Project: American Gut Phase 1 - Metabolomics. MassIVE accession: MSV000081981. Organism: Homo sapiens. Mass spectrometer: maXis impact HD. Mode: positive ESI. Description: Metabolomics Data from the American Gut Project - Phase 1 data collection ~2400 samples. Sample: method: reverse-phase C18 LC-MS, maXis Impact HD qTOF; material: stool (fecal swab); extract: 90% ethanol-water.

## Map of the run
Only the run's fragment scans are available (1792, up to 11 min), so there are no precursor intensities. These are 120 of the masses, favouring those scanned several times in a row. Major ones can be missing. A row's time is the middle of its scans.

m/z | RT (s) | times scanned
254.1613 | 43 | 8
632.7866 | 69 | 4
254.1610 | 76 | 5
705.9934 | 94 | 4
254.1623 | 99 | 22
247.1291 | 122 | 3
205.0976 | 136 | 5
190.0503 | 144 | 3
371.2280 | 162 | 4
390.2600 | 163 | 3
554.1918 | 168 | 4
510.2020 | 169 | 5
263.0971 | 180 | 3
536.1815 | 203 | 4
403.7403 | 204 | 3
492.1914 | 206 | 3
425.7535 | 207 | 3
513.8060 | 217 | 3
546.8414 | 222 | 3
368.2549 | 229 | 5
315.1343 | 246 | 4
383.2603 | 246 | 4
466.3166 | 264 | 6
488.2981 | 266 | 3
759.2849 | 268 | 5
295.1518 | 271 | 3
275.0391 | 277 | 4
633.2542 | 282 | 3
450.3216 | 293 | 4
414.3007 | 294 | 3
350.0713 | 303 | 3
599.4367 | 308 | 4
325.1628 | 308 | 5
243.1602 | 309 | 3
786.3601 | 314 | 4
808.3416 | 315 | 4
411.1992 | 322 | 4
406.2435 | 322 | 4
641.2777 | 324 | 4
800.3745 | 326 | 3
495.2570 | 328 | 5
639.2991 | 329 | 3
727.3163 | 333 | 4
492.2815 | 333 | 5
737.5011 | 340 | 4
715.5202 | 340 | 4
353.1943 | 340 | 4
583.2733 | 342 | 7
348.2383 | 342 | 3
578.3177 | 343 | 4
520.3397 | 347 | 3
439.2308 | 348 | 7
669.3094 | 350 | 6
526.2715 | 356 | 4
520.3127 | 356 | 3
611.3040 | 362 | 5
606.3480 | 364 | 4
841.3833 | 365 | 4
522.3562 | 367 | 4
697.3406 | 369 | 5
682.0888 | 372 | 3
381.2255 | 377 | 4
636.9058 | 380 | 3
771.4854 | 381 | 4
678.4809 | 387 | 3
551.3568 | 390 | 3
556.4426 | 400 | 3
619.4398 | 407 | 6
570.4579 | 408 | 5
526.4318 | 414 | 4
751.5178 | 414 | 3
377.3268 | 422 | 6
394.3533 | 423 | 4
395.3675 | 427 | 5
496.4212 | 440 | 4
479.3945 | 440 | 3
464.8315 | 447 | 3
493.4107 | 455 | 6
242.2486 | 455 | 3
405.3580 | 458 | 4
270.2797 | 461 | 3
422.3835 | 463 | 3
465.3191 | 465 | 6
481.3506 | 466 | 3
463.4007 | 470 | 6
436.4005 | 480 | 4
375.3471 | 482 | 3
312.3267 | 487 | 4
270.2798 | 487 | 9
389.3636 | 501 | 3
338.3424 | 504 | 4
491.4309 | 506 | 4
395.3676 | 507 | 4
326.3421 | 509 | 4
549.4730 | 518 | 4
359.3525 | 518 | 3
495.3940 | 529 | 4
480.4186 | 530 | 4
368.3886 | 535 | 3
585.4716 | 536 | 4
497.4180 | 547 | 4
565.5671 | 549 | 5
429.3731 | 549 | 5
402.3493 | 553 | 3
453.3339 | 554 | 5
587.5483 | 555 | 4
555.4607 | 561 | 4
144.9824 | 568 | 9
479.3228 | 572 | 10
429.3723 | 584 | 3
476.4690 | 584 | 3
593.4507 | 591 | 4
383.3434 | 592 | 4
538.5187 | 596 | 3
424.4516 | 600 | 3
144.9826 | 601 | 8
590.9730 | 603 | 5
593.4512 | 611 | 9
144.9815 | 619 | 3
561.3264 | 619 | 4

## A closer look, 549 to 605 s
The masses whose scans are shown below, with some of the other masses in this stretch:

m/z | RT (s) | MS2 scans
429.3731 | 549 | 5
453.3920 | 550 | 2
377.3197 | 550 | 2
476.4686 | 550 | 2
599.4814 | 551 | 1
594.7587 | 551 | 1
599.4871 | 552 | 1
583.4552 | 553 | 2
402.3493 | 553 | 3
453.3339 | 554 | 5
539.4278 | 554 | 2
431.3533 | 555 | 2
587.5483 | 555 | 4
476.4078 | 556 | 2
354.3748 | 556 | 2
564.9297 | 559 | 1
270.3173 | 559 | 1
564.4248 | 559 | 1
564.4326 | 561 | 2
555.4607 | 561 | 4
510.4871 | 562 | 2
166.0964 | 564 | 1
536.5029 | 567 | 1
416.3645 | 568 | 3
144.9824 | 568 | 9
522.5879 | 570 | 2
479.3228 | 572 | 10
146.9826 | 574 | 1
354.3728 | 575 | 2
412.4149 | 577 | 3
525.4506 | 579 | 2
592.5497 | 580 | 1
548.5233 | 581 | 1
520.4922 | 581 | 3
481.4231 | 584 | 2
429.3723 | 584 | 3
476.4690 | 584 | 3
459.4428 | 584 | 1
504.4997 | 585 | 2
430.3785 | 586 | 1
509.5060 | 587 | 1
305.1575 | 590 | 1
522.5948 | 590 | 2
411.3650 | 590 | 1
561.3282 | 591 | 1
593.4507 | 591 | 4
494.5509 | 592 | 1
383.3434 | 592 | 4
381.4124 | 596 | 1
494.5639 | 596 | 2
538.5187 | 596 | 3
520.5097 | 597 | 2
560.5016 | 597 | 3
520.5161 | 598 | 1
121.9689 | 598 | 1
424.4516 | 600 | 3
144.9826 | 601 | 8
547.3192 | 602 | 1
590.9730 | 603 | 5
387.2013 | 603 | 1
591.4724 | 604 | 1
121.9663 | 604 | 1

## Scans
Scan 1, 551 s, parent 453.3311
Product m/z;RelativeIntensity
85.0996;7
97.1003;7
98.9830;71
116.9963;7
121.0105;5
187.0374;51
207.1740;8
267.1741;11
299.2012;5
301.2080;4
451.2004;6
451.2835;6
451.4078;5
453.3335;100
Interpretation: Best ion formula, uncertain: C28H46NaO3+. Another ion of the same compound would help confirm this.

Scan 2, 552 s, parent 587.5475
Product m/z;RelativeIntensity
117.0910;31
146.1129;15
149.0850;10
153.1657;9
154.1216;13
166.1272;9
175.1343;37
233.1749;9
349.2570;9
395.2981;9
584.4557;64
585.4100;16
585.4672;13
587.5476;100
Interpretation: Small ions: 117.0910 C6H13O2+. Formula: undetermined. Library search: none.

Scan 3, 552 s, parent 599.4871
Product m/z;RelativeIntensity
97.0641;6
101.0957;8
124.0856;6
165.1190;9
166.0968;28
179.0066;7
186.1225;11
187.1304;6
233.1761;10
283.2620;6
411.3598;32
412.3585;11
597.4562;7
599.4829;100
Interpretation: Small ions: 166.0968 C8H12N3O+. Formula: undetermined. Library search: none.

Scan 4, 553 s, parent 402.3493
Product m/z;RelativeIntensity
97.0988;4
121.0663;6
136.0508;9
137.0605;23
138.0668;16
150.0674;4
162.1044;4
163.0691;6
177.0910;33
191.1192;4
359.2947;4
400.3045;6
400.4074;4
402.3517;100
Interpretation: Formula: undetermined. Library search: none.

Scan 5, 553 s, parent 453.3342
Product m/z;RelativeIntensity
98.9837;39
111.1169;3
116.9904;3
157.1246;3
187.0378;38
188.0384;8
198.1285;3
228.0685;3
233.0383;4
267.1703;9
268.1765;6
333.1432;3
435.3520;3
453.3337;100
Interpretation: The ion is C30H45O3+. A better scan would help confirm this.

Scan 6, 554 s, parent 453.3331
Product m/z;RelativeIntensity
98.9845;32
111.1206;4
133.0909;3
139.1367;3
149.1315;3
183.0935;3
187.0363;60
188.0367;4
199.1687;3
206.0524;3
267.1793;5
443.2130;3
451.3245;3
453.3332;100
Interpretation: Best ion formula, uncertain: C30H45O3+. A better scan would help confirm this.

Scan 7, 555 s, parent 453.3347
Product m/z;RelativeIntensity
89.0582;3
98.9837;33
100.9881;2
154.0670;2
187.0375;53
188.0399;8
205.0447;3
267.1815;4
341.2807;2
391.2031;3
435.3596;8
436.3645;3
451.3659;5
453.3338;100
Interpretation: The ion is C30H45O3+. A better scan would help confirm this.

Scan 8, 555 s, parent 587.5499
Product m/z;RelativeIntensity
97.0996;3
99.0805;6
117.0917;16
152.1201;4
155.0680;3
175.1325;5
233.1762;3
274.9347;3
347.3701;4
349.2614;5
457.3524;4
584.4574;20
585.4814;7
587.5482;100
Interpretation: Small ions: 117.0917 C6H13O2+, 99.0805 C6H11O+. Formula: undetermined. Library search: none.

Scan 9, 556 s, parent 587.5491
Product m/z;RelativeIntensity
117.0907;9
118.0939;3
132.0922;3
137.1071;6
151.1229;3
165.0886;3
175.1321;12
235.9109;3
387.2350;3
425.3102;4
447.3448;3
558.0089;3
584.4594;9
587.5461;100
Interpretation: Small ions: 151.1229 C9H15N2+, 137.1071 C8H13N2+. Formula: undetermined. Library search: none.

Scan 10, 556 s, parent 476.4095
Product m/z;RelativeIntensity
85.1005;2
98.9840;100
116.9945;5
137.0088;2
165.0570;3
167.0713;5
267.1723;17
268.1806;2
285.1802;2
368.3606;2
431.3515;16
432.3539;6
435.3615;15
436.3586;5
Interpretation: Neutral losses: C2H7N to 431.3515. Best ion formula, uncertain: C30H54NO3+. A better scan would help confirm this. Some main peaks are unassigned, so the spectrum may be mixed.

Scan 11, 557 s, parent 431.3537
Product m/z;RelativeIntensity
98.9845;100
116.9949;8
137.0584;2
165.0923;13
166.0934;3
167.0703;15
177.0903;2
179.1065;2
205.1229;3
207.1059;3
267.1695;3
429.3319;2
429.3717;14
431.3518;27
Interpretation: Best ion formula, uncertain: C28H47O3+. A better scan would help confirm this. Some main peaks are unassigned, so the spectrum may be mixed.

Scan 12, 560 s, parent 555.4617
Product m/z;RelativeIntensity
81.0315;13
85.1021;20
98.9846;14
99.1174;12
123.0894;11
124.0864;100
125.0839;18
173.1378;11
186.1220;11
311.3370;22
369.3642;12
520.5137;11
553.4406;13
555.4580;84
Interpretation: Small ions: 124.0864 C6H10N3+, 99.1174 C7H15+. Formula: undetermined. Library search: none.

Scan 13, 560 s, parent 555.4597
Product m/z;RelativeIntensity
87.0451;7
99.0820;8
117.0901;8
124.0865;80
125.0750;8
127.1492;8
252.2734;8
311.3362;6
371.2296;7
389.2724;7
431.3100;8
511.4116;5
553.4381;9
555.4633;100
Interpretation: Small ions: 124.0865 C6H10N3+. Formula: undetermined. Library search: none.

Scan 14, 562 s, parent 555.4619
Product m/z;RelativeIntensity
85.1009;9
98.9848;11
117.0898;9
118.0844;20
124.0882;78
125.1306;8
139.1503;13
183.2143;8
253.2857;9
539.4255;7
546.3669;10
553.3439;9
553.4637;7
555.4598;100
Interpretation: Assigned ions: 117.0898 C6H13O2+, 85.1009 C6H13+. Best ion formula, uncertain: C33H63O6+.

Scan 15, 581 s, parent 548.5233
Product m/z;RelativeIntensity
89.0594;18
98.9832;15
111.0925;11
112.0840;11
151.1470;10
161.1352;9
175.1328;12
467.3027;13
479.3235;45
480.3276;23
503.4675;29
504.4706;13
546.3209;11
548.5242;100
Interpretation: Small ions: 151.1470 C11H19+, 111.0925 C6H11N2+, 89.0594 C4H9O2+. Formula: undetermined. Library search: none.

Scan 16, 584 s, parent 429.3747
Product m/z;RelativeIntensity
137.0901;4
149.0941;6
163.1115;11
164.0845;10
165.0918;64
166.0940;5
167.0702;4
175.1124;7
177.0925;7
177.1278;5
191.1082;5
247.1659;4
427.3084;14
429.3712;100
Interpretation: Fragments: 175.1124 C12H15O+, 163.1115 C11H15O+. Best ion formula, uncertain: C29H49O2+.

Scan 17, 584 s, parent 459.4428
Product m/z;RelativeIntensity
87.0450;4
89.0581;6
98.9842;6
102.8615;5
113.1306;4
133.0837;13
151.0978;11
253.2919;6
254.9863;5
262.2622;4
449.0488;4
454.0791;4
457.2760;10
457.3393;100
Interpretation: Best ion formula, uncertain: C28H59O4+. Another ion of the same compound would help confirm this. Some main peaks are unassigned, so the spectrum may be mixed.

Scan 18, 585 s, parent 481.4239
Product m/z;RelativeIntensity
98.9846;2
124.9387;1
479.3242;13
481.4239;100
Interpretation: Best ion formula, uncertain: C28H58NaO4+. Another ion of the same compound would help confirm this.

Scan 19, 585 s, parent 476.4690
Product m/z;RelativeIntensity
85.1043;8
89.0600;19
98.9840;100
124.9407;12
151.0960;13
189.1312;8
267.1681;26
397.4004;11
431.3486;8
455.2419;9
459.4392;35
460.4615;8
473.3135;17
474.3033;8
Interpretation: Fragment formulas: 459.4392 C28H59O4+, 151.0960 C6H15O4+. Best ion formula, uncertain: C28H62NO4+. Some main peaks are unassigned, so the spectrum may be mixed.

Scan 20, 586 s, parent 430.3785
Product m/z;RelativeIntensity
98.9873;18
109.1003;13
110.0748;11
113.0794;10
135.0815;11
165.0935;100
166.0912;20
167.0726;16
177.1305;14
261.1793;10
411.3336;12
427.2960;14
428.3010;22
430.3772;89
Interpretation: Small ions: 109.1003 C8H13+. Formula: undetermined. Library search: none.

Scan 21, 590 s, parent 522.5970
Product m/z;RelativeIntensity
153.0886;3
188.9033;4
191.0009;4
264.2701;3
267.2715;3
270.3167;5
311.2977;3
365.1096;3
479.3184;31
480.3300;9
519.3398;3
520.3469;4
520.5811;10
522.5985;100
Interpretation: Best ion formula, uncertain: C36H76N+.

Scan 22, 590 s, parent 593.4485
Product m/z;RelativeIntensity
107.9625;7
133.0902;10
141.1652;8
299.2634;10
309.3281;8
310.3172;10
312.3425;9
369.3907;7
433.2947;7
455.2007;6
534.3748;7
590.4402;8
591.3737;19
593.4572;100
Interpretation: Neutral losses: C3H9N to 534.3748. Formula: undetermined. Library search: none.

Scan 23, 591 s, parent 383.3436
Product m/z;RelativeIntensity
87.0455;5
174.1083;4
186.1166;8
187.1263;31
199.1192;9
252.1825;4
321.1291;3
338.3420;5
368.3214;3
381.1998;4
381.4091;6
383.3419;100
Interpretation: Best ion formula, uncertain: C26H43N2+. A better scan would help confirm this.

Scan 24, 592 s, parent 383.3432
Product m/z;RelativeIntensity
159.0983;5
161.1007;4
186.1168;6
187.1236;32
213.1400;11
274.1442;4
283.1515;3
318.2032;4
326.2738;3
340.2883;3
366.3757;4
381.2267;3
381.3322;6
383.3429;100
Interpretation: Best ion formula, uncertain: C26H43N2+. A better scan would help confirm this.

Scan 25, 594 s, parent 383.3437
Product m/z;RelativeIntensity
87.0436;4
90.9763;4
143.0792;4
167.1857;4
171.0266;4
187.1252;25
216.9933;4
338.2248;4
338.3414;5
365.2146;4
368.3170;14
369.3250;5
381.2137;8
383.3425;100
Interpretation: Best ion formula, uncertain: C26H43N2+. A better scan would help confirm this.

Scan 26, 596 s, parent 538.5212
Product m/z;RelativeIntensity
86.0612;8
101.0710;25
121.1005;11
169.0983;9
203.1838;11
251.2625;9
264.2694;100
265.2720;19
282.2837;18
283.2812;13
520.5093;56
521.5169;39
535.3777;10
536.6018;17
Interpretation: Neutral losses: H2O to 520.5093. Fragment formulas: 520.5093 C34H66NO2+, 264.2694 C18H34N+, 121.1005 C9H13+. C34H68NO3+; most likely C34H67NO3 as [M+H]+. No structure assigned. Likely class: Sphingolipids.

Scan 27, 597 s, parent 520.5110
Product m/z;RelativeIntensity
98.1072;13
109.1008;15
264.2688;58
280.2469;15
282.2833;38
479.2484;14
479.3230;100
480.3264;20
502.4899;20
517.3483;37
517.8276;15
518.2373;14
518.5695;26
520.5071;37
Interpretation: Comes out with scan 26, and together they fit one molecule, C34H67NO3, as [M+H]+ there and [M+H-H2O]+ here. So this ion is probably C34H66NO2+.

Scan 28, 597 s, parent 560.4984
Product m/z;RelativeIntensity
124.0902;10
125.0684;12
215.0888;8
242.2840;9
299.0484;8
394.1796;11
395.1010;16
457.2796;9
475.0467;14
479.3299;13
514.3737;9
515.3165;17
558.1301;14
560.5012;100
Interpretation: Appears at about the same time as scan 26, and the two masses fit one molecule, C34H67NO3, as [M+H]+ there and [M+Na]+ here. So this ion is probably C34H67NNaO3+.

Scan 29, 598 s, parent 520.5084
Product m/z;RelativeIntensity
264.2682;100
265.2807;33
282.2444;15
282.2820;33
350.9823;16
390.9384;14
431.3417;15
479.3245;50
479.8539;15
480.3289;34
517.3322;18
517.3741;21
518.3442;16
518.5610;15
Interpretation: Elutes with scan 26, and together they fit one molecule, C34H67NO3, as [M+H]+ there and [M+H-H2O]+ here. That would make the ion C34H66NO2+.

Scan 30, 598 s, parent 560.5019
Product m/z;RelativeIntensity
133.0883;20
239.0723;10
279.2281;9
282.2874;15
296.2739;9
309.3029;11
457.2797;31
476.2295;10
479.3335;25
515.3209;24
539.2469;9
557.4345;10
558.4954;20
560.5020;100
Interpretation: Comes out with scan 26, and the two masses fit one molecule, C34H67NO3, as [M+H]+ there and [M+Na]+ here. Without that clue: Best ion formula, uncertain: C36H66NO3+. A better scan would help confirm this.

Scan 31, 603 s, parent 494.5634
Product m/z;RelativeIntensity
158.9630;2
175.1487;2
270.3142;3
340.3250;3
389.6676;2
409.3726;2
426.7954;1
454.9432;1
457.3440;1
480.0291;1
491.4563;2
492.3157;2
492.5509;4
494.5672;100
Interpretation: Best ion formula, uncertain: C34H72N+. A better scan would help confirm this.

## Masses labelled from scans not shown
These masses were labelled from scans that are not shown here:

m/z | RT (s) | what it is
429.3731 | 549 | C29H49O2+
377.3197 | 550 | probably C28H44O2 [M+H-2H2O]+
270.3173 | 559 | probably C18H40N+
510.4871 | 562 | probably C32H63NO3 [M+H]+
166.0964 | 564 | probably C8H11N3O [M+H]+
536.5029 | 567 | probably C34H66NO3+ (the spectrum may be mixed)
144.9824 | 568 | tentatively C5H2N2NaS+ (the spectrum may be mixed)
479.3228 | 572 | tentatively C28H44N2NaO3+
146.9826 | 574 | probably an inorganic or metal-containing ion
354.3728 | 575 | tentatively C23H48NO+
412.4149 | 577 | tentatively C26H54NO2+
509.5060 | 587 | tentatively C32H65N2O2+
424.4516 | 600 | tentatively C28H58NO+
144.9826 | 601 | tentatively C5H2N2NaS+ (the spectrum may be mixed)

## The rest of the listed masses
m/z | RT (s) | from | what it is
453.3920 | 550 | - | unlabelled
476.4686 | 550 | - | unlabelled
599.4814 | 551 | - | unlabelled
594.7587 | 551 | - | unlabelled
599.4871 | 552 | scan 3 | unlabelled
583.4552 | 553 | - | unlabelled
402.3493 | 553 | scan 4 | unlabelled
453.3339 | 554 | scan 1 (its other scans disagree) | tentatively C28H46NaO3+
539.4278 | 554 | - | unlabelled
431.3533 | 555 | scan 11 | tentatively C28H47O3+ (the spectrum may be mixed)
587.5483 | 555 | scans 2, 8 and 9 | unlabelled
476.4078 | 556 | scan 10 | tentatively C30H54NO3+ (the spectrum may be mixed)
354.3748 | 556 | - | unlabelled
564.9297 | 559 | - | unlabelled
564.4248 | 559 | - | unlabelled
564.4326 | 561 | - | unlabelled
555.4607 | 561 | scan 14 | tentatively C33H63O6+
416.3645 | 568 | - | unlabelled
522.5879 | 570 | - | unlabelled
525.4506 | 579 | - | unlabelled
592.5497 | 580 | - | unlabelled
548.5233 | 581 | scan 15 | unlabelled
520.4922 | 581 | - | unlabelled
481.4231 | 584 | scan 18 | tentatively C28H58NaO4+
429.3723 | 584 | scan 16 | tentatively C29H49O2+
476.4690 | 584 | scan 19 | tentatively C28H62NO4+ (the spectrum may be mixed)
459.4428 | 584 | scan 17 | tentatively C28H59O4+ (the spectrum may be mixed)
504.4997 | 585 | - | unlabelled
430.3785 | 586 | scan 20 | unlabelled
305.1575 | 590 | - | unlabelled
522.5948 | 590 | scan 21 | tentatively C36H76N+
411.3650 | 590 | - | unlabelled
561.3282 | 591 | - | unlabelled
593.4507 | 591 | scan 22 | unlabelled
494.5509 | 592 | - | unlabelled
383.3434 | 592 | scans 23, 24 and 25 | tentatively C26H43N2+
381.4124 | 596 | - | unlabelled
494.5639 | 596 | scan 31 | tentatively C34H72N+
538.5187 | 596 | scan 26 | probably C34H67NO3 [M+H]+
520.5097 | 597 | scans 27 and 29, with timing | probably [M+H-H2O]+ of the molecule that gives 538.5187 (C34H67NO3)
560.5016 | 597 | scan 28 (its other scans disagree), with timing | probably [M+Na]+ of the molecule that gives 538.5187 (C34H67NO3)
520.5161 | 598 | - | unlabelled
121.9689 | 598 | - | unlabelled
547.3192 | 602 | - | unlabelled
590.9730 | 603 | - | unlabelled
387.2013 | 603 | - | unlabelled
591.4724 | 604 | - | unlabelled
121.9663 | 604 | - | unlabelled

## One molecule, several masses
- At 596 s, 3 masses probably come from one molecule, C34H67NO3: 538.5187 [M+H]+, 560.5016 [M+Na]+ and 520.5097 [M+H-H2O]+.